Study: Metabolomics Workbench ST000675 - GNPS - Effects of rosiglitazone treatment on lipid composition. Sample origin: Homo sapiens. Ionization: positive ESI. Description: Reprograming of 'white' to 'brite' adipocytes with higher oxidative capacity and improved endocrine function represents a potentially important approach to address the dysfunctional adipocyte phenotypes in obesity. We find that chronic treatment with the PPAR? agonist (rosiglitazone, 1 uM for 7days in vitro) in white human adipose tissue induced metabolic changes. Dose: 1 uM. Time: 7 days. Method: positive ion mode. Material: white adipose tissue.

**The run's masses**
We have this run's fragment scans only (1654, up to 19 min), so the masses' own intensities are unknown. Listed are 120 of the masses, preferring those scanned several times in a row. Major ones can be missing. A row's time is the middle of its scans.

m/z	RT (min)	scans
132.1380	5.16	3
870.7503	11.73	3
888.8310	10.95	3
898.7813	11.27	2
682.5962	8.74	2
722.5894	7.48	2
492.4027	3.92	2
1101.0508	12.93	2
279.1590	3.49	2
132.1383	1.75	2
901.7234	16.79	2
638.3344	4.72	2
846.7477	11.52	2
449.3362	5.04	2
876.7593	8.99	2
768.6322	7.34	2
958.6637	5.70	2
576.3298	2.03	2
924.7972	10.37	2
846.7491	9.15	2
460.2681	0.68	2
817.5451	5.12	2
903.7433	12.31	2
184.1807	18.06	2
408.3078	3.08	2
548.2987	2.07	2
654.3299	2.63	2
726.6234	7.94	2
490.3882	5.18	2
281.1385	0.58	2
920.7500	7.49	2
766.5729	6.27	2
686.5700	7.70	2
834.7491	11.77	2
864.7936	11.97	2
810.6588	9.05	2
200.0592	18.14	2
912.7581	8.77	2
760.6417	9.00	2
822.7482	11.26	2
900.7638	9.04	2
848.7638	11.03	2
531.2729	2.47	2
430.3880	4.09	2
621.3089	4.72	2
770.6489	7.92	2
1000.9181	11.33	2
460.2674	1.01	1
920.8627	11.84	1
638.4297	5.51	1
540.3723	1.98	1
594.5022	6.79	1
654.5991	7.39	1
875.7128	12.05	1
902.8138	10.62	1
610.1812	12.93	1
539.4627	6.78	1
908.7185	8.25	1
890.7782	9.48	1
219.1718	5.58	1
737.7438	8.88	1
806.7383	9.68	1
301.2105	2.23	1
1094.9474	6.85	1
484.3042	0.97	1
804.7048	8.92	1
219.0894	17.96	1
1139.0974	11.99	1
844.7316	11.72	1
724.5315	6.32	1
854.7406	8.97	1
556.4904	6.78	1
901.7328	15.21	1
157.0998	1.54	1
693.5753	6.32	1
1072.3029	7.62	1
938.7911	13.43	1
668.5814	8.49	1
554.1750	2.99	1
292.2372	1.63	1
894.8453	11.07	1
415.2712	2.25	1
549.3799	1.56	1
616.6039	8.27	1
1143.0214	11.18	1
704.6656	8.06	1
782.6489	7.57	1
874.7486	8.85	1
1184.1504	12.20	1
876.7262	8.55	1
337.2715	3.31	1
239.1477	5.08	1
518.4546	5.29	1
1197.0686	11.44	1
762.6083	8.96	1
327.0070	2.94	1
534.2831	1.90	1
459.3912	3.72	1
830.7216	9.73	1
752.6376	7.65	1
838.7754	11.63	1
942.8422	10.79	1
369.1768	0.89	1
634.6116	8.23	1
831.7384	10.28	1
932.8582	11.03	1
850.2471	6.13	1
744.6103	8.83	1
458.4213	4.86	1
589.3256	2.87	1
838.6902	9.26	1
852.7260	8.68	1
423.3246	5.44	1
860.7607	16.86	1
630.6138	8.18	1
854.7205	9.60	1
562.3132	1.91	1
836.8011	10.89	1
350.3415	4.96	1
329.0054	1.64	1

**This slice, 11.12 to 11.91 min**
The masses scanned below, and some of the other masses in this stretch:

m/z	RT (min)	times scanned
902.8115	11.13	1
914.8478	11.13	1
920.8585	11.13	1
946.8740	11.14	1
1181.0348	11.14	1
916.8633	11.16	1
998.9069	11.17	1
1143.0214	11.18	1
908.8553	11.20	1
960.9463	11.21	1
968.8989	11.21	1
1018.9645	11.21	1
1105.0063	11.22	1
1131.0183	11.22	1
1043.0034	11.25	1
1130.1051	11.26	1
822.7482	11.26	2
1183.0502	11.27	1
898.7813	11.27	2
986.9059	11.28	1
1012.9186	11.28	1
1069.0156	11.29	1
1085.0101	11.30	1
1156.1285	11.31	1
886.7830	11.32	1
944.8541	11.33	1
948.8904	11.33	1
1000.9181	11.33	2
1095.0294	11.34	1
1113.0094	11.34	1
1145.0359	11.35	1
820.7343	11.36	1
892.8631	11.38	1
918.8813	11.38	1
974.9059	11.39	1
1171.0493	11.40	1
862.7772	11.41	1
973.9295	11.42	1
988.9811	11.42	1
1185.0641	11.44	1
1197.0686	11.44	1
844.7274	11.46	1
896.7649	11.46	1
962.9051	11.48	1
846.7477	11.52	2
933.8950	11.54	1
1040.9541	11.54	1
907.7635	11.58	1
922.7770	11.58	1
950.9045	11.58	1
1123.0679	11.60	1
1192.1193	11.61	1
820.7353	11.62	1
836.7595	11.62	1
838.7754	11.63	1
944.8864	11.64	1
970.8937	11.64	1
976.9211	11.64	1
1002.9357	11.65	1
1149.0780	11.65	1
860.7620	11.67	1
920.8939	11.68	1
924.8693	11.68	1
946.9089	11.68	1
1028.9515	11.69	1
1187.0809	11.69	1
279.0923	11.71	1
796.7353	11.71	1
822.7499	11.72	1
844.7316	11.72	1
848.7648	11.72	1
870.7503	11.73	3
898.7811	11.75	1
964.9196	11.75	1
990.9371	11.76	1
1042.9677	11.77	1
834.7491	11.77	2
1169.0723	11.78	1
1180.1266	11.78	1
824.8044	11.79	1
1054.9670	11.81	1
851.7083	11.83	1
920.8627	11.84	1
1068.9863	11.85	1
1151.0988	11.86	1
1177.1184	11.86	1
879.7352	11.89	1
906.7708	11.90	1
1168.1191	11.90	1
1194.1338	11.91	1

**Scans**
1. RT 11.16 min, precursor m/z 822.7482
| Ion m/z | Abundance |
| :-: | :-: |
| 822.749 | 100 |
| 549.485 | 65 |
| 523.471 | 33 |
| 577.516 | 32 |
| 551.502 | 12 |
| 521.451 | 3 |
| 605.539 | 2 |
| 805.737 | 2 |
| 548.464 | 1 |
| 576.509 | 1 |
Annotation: Level 3: TG 48:1 | C51H96O6 | [M+NH4]+.
Peak formulas, by exact mass:
523.471 C33H63O4+
549.485 C35H65O4+
551.502 C35H67O4+
577.516 C37H69O4+
822.749 C51H100NO6+ (precursor)

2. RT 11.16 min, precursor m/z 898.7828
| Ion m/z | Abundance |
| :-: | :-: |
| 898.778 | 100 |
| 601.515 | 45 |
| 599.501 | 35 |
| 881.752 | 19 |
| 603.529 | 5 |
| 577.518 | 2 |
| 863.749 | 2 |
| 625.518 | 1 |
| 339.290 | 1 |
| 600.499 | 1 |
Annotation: Precursor ion composition C57H104NO6+; no structure assigned.
Peak formulas, by exact mass:
577.518 C37H69O4+
599.501 C39H67O4+
898.778 C57H104NO6+ (precursor)

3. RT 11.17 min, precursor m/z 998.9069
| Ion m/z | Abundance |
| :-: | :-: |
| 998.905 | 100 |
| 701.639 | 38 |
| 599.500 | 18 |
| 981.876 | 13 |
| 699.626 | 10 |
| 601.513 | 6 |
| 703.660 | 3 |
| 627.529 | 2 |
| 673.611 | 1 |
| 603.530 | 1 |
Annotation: Composition C64H120NO6+; not identified further. Likely class: Glycerolipids.
Peak formulas, by exact mass:
699.626 C46H83O4+
703.660 C46H87O4+
998.905 C64H120NO6+ (precursor)

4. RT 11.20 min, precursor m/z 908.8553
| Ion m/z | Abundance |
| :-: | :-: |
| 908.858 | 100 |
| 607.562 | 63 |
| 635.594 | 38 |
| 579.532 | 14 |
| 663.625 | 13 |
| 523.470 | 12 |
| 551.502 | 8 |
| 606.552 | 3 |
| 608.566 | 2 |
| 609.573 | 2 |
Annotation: [M+NH4]+ of TG 54:0, C57H110O6 (rule-based lipid annotation).
Peak formulas, by exact mass:
523.470 C33H63O4+
551.502 C35H67O4+
579.532 C37H71O4+
635.594 C41H79O4+
663.625 C43H83O4+
908.858 C57H114NO6+ (precursor)

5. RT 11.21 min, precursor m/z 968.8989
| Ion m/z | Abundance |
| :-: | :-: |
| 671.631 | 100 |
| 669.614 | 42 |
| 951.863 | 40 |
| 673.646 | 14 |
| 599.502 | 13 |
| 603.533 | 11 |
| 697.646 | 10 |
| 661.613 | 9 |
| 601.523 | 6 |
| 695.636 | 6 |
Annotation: Composition C63H118NO5+; not identified further. This ion alone may not settle the call.
Peak formulas, by exact mass:
599.502 C39H67O4+
601.523 C39H69O4+
603.533 C39H71O4+
661.613 C43H81O4+
671.631 C45H83O3+
673.646 C45H85O3+
695.636 C47H83O3+
697.646 C47H85O3+

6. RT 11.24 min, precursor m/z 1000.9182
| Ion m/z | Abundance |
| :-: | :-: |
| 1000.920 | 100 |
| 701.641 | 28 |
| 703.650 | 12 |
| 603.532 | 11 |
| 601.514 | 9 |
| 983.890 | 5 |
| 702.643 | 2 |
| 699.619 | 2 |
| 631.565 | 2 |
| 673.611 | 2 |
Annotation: Composition C64H122NO6+; not identified further.
Peak formulas, by exact mass:
603.532 C39H71O4+
631.565 C41H75O4+
673.611 C44H81O4+
701.641 C46H85O4+
1000.920 C64H122NO6+ (precursor)

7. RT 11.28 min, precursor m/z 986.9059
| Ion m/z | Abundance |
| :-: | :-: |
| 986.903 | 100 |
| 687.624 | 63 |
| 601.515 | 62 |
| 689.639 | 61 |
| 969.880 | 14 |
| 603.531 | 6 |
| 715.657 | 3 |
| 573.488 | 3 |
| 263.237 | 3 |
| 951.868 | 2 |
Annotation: Level 4: C63H120NO6+.
Peak formulas, by exact mass:
263.237 C18H31O+
573.488 C37H65O4+
715.657 C47H87O4+
969.880 C63H117O6+ (NH3 lost)
986.903 C63H120NO6+ (precursor)

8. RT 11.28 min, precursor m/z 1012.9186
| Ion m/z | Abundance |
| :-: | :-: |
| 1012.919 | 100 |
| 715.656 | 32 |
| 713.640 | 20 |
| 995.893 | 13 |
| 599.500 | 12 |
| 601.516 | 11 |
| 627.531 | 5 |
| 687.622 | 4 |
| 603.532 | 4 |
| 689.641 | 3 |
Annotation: The ion is best explained as C65H122NO6+.
Peak formulas, by exact mass:
599.500 C39H67O4+
601.516 C39H69O4+
603.532 C39H71O4+
689.641 C45H85O4+
713.640 C47H85O4+
715.656 C47H87O4+
1012.919 C65H122NO6+ (precursor)

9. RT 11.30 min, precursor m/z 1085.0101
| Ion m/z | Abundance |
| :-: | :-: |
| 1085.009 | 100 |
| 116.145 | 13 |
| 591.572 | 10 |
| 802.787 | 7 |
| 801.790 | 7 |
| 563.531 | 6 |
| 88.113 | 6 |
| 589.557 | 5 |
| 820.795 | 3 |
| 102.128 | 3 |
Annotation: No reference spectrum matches. No confident formula. By mass alone: 116.145 C7H18N+, 102.128 C6H16N+, 88.113 C5H14N+.

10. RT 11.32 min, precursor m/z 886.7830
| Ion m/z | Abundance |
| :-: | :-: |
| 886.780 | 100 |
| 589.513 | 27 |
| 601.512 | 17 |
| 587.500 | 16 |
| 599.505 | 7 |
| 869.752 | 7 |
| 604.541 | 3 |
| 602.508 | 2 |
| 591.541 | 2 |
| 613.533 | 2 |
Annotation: Level 4: C56H104NO6+.
Peak formulas, by exact mass:
591.541 C38H71O4+
599.505 C39H67O4+
886.780 C56H104NO6+ (precursor)

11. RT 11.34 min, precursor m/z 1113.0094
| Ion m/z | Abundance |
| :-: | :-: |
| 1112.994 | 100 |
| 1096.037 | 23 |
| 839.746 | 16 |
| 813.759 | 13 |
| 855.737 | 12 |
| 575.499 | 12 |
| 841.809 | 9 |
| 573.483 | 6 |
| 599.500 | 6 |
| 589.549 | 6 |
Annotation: Tentative composition C71H134NO7+. This ion alone may not settle the call.

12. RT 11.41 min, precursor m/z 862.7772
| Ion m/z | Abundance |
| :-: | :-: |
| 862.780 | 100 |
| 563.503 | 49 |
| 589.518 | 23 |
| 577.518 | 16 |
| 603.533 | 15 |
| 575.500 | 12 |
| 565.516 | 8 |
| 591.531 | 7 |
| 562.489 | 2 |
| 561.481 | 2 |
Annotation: [M+NH4]+ of TG 51:2, C54H100O6 (rule-based lipid annotation).
Peak formulas, by exact mass:
562.489 C35H64NO4+
563.503 C36H67O4+
565.516 C36H69O4+
577.518 C37H69O4+
589.518 C38H69O4+
591.531 C38H71O4+
603.533 C39H71O4+
862.780 C54H104NO6+ (precursor)

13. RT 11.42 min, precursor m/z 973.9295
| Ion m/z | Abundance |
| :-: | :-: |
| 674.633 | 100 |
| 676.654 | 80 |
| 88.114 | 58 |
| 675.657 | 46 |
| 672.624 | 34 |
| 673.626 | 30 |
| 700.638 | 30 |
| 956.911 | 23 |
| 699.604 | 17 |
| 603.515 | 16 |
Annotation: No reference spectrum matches. No confident formula. Precursor loses NH3 to 956.911.

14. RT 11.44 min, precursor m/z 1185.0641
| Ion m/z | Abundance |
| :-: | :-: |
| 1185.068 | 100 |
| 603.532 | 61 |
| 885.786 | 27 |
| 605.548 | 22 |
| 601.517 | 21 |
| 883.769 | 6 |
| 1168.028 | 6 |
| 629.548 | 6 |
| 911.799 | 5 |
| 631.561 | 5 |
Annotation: Tentative composition C75H140NO8+. The selected precursor is its M+2 isotope peak.

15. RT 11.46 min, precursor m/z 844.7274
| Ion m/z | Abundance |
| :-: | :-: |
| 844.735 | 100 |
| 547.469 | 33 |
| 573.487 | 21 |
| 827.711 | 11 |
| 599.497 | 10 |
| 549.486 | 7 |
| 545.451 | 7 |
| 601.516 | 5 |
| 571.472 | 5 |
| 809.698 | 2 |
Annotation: Composition C53H98NO6+; not identified further. Likely class: Glycerolipids.
Peak formulas, by exact mass:
547.469 C35H63O4+
549.486 C35H65O4+
571.472 C37H63O4+
573.487 C37H65O4+
601.516 C39H69O4+
809.698 C53H93O5+ (H2O + NH3 lost)
827.711 C53H95O6+ (NH3 lost)
844.735 C53H98NO6+ (precursor)

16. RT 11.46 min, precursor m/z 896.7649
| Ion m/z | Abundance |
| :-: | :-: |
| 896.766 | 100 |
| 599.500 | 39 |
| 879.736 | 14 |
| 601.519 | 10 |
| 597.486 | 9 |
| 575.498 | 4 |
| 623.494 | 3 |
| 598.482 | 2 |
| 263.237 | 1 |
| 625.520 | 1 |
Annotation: Composition C57H102NO6+; not identified further.

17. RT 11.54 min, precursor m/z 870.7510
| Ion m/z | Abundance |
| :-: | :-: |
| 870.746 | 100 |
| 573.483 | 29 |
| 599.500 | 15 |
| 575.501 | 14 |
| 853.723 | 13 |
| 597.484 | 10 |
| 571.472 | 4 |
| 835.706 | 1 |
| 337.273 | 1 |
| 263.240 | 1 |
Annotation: [M+NH4]+ of TG 52:5, C55H96O6 (rule-based lipid annotation).
Peak formulas, by exact mass:
337.273 C21H37O3+
571.472 C37H63O4+
575.501 C37H67O4+
853.723 C55H97O6+ (NH3 lost)

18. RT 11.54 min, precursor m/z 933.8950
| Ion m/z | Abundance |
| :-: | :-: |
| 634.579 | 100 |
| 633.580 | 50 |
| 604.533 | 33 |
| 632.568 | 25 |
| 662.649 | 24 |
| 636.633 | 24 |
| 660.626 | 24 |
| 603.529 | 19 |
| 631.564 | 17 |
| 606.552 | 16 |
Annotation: Tentative composition C59H117N2O5+. This ion alone may not settle the call.
Peak formulas, by exact mass:
606.552 C38H72NO4+
633.580 C41H77O4+
634.579 C40H76NO4+
636.633 C41H82NO3+
660.626 C43H82NO3+
662.649 C43H84NO3+

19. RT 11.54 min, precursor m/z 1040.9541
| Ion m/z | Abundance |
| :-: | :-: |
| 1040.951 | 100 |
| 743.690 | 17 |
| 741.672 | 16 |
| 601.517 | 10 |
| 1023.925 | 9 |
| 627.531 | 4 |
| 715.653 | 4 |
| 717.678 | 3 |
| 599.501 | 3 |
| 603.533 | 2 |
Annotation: Composition C67H126NO6+; not identified further. Likely class: Glycerolipids.
Peak formulas, by exact mass:
599.501 C39H67O4+
601.517 C39H69O4+
603.533 C39H71O4+
627.531 C41H71O4+
717.678 C47H89O4+
741.672 C49H89O4+
743.690 C49H91O4+
1040.951 C67H126NO6+ (precursor)

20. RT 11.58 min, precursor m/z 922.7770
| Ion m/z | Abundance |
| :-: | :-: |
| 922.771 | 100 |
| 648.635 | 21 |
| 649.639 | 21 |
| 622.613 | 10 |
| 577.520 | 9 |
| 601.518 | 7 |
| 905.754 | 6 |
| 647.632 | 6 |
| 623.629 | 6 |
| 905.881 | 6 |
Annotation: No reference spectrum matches. No confident formula. Precursor loses NH3 to 905.754.

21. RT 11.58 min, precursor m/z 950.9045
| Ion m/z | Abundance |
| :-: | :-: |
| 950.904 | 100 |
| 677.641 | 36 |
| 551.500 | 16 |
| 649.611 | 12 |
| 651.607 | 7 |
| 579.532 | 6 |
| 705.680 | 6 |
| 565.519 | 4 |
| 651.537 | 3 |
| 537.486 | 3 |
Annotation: Lipid: TG 57:0 (C60H116O6, [M+NH4]+).
Peak formulas, by exact mass:
537.486 C34H65O4+
565.519 C36H69O4+
579.532 C37H71O4+
649.611 C42H81O4+
677.641 C44H85O4+
705.680 C46H89O4+
950.904 C60H120NO6+ (precursor)

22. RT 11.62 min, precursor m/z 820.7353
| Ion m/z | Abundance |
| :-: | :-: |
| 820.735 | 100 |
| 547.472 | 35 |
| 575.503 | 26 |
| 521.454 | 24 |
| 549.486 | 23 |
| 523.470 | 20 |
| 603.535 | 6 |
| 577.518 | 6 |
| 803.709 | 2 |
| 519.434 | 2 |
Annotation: [M+NH4]+ of TG 48:2, C51H94O6 (rule-based lipid annotation).
Peak formulas, by exact mass:
521.454 C33H61O4+
523.470 C33H63O4+
547.472 C35H63O4+
549.486 C35H65O4+
575.503 C37H67O4+
577.518 C37H69O4+
603.535 C39H71O4+
803.709 C51H95O6+ (NH3 lost)
820.735 C51H98NO6+ (precursor)

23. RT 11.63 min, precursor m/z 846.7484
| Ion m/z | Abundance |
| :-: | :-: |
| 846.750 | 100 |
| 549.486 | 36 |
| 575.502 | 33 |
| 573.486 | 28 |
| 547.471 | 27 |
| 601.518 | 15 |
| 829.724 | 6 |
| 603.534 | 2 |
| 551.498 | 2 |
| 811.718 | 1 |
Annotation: Level 3: TG 50:3 | C53H96O6 | [M+NH4]+.
Peak formulas, by exact mass:
547.471 C35H63O4+
549.486 C35H65O4+
573.486 C37H65O4+
575.502 C37H67O4+
601.518 C39H69O4+
603.534 C39H71O4+
829.724 C53H97O6+ (NH3 lost)
846.750 C53H100NO6+ (precursor)

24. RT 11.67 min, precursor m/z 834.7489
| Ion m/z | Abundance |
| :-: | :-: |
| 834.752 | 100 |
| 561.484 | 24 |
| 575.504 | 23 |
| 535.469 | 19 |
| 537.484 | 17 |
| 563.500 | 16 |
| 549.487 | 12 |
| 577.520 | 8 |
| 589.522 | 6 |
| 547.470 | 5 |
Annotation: [M+NH4]+ of TG 49:2, C52H96O6 (rule-based lipid annotation).
Peak formulas, by exact mass:
547.470 C35H63O4+
549.487 C35H65O4+
575.504 C37H67O4+
577.520 C37H69O4+
589.522 C38H69O4+
834.752 C52H100NO6+ (precursor)

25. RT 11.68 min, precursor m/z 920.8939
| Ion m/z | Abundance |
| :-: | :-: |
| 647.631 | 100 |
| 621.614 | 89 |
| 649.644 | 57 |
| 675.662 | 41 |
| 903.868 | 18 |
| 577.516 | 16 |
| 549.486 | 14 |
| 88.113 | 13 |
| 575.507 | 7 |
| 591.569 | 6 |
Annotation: Composition C59H118NO5+; not identified further. Likely class: Glycerolipids.
Peak formulas, by exact mass:
591.569 C39H75O3+
647.631 C43H83O3+
675.662 C45H87O3+

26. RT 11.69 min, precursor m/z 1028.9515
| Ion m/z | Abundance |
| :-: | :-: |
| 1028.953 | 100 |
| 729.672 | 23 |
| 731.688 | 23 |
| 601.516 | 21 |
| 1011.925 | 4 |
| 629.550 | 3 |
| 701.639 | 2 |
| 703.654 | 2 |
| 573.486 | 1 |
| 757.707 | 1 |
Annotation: Ion C66H126NO6+, likely [M+NH4]+ of C66H122O6; structure open. Likely class: Glycerolipids.
Peak formulas, by exact mass:
573.486 C37H65O4+
601.516 C39H69O4+
629.550 C41H73O4+
729.672 C48H89O4+
731.688 C48H91O4+
757.707 C50H93O4+
1028.953 C66H126NO6+ (precursor)

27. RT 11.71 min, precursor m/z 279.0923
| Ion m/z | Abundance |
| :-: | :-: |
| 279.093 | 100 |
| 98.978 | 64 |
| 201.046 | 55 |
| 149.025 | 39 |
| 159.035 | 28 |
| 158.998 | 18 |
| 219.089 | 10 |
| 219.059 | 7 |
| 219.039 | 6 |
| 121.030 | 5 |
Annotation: Composition C18H16OP+; not identified further.

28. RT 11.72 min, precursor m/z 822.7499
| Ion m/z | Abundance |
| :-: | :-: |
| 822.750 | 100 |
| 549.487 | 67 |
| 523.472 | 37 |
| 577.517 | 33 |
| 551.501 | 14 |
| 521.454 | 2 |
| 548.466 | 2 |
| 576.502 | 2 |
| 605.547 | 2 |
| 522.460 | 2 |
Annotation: Lipid: TG 48:1 (C51H96O6, [M+NH4]+).
Peak formulas, by exact mass:
523.472 C33H63O4+
549.487 C35H65O4+
551.501 C35H67O4+
577.517 C37H69O4+
822.750 C51H100NO6+ (precursor)

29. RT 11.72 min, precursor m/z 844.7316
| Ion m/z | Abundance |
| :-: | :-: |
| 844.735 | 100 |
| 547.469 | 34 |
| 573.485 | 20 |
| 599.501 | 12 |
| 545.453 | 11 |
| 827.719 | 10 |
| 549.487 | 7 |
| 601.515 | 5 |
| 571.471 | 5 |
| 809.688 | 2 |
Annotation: [M+NH4]+ of TG 50:4, C53H94O6 (rule-based lipid annotation).
Peak formulas, by exact mass:
549.487 C35H65O4+
571.471 C37H63O4+
573.485 C37H65O4+
599.501 C39H67O4+
827.719 C53H95O6+ (NH3 lost)
844.735 C53H98NO6+ (precursor)

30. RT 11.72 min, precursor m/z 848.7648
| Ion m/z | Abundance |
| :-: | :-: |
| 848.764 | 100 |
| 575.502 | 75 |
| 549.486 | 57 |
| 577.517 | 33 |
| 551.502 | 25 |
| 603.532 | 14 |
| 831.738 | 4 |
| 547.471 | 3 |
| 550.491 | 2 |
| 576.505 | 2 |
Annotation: Level 3: TG 50:2 | C53H98O6 | [M+NH4]+.
Peak formulas, by exact mass:
549.486 C35H65O4+
551.502 C35H67O4+
575.502 C37H67O4+
577.517 C37H69O4+
603.532 C39H71O4+
848.764 C53H102NO6+ (precursor)

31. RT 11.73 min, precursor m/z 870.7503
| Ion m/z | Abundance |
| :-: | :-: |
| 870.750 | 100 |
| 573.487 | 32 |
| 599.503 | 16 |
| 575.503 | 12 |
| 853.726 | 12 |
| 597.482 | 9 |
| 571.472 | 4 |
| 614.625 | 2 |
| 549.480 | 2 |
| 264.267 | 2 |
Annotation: Composition C55H100NO6+; not identified further. Likely class: Glycerolipids.
Peak formulas, by exact mass:
571.472 C37H63O4+
573.487 C37H65O4+
575.503 C37H67O4+
599.503 C39H67O4+
614.625 C42H80NO+
853.726 C55H97O6+ (NH3 lost)
870.750 C55H100NO6+ (precursor)

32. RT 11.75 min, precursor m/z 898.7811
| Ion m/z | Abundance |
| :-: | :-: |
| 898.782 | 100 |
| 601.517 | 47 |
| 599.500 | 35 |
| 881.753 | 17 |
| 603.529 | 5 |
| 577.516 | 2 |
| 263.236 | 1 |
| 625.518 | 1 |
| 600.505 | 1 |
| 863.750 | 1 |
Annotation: Composition C57H104NO6+; not identified further.
Peak formulas, by exact mass:
599.500 C39H67O4+
601.517 C39H69O4+
898.782 C57H104NO6+ (precursor)

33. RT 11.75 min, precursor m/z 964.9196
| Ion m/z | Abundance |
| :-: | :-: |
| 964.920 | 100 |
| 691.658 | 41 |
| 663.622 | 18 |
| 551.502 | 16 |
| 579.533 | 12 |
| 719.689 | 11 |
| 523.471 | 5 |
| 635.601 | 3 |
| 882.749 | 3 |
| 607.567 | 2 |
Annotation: Formula only (level 4): ion C61H122NO6+; adduct uncertain.
Peak formulas, by exact mass:
551.502 C35H67O4+
579.533 C37H71O4+
607.567 C39H75O4+
635.601 C41H79O4+
691.658 C45H87O4+
719.689 C47H91O4+
964.920 C61H122NO6+ (precursor)

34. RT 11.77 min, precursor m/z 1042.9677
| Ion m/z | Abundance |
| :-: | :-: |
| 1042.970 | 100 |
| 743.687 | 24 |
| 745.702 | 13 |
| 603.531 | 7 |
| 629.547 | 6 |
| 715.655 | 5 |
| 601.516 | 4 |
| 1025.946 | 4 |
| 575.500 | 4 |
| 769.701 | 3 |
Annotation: Composition C67H128NO6+; not identified further. Likely class: Glycerolipids.
Peak formulas, by exact mass:
601.516 C39H69O4+
629.547 C41H73O4+
743.687 C49H91O4+
1025.946 C67H125O6+ (NH3 lost)
1042.970 C67H128NO6+ (precursor)

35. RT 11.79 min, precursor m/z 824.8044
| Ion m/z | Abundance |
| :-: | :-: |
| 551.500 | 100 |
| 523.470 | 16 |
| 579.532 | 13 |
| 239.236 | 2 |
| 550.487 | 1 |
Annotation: Tentative composition C52H106NO5+. Some main peaks are unassigned, so the spectrum may be mixed.

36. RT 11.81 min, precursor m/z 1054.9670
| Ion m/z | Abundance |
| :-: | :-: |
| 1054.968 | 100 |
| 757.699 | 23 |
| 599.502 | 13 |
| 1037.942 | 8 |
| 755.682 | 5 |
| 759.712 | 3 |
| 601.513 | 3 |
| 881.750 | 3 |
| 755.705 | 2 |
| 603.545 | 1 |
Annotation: Composition C68H128NO6+; not identified further. Likely class: Glycerolipids.
Peak formulas, by exact mass:
599.502 C39H67O4+
1037.942 C68H125O6+ (NH3 lost)
1054.968 C68H128NO6+ (precursor)

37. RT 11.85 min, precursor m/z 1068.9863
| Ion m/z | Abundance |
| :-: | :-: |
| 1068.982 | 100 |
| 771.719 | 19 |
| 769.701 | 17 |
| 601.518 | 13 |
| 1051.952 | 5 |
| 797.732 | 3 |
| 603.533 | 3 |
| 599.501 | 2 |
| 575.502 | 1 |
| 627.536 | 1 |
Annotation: Composition C69H130NO6+; not identified further. Likely class: Glycerolipids.
Peak formulas, by exact mass:
599.501 C39H67O4+
601.518 C39H69O4+
603.533 C39H71O4+
627.536 C41H71O4+
771.719 C51H95O4+
1068.982 C69H130NO6+ (precursor)

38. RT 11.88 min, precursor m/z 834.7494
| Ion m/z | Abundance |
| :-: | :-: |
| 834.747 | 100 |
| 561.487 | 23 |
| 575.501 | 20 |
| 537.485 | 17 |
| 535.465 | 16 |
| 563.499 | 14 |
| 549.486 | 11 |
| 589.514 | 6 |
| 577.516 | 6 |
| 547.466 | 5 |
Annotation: Precursor ion composition C52H100NO6+; no structure assigned.
Peak formulas, by exact mass:
537.485 C34H65O4+
549.486 C35H65O4+
561.487 C36H65O4+
575.501 C37H67O4+
577.516 C37H69O4+
834.747 C52H100NO6+ (precursor)

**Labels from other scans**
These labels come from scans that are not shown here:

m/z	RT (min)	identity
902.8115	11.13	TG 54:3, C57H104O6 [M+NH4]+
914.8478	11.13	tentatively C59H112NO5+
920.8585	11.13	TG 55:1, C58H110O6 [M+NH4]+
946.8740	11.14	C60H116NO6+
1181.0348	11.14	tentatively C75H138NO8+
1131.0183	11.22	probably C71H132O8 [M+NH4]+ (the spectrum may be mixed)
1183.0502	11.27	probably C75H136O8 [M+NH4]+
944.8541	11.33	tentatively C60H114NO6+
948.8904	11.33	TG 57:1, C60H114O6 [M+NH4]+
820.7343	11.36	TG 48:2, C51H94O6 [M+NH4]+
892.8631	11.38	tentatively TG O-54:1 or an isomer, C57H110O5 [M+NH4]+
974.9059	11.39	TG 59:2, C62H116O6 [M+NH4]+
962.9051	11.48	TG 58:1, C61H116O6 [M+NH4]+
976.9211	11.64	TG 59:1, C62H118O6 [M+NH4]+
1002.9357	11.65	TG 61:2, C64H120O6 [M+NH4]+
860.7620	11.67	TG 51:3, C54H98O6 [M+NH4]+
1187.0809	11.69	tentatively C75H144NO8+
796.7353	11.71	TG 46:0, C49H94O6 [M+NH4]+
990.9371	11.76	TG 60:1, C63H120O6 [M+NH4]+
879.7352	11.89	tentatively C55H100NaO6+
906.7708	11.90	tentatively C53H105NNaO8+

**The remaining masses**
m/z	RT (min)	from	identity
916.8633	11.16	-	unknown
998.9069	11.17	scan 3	C64H120NO6+
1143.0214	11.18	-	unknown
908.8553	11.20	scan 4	TG 54:0, C57H110O6 [M+NH4]+
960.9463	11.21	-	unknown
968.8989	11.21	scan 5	probably C63H118NO5+
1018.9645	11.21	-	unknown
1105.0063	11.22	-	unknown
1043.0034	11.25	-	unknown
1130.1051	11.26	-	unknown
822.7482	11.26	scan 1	TG 48:1, C51H96O6 [M+NH4]+
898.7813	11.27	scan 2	C57H104NO6+
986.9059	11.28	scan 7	C63H120NO6+
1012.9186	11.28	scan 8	C65H122NO6+
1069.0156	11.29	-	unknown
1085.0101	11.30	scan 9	unknown
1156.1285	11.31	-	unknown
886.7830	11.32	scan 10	C56H104NO6+
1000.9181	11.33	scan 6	C64H122NO6+
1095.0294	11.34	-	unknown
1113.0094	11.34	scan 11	tentatively C71H134NO7+
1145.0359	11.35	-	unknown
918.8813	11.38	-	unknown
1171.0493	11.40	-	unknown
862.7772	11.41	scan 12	TG 51:2, C54H100O6 [M+NH4]+
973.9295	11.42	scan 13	unknown
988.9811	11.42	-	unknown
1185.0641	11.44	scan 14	perhaps an isotope peak of C75H140NO8+
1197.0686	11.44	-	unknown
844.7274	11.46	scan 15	C53H98NO6+
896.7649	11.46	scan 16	probably C57H102NO6+
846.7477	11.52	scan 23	TG 50:3, C53H96O6 [M+NH4]+
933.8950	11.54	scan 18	tentatively C59H117N2O5+
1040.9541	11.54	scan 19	C67H126NO6+
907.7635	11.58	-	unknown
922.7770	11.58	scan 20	unknown
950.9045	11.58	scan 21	TG 57:0, C60H116O6 [M+NH4]+
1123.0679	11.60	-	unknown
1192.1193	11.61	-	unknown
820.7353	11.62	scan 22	TG 48:2, C51H94O6 [M+NH4]+
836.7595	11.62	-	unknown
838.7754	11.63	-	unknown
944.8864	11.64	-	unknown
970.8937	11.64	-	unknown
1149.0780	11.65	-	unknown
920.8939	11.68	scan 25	C59H118NO5+
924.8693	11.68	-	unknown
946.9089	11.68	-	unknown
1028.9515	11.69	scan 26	probably C66H122O6 [M+NH4]+
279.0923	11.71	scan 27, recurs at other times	probably C18H16OP+ (perhaps background, or a peak's tail)
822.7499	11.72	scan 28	TG 48:1, C51H96O6 [M+NH4]+
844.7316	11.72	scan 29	TG 50:4, C53H94O6 [M+NH4]+
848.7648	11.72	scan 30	TG 50:2, C53H98O6 [M+NH4]+
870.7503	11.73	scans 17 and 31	TG 52:5, C55H96O6 [M+NH4]+
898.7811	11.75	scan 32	C57H104NO6+
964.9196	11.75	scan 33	C61H122NO6+
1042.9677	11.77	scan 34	C67H128NO6+
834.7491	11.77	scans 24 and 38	TG 49:2, C52H96O6 [M+NH4]+
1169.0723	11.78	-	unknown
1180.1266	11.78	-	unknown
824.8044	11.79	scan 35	tentatively C52H106NO5+ (the spectrum may be mixed)
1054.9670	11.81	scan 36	C68H128NO6+
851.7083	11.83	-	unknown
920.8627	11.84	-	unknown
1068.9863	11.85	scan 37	C69H130NO6+
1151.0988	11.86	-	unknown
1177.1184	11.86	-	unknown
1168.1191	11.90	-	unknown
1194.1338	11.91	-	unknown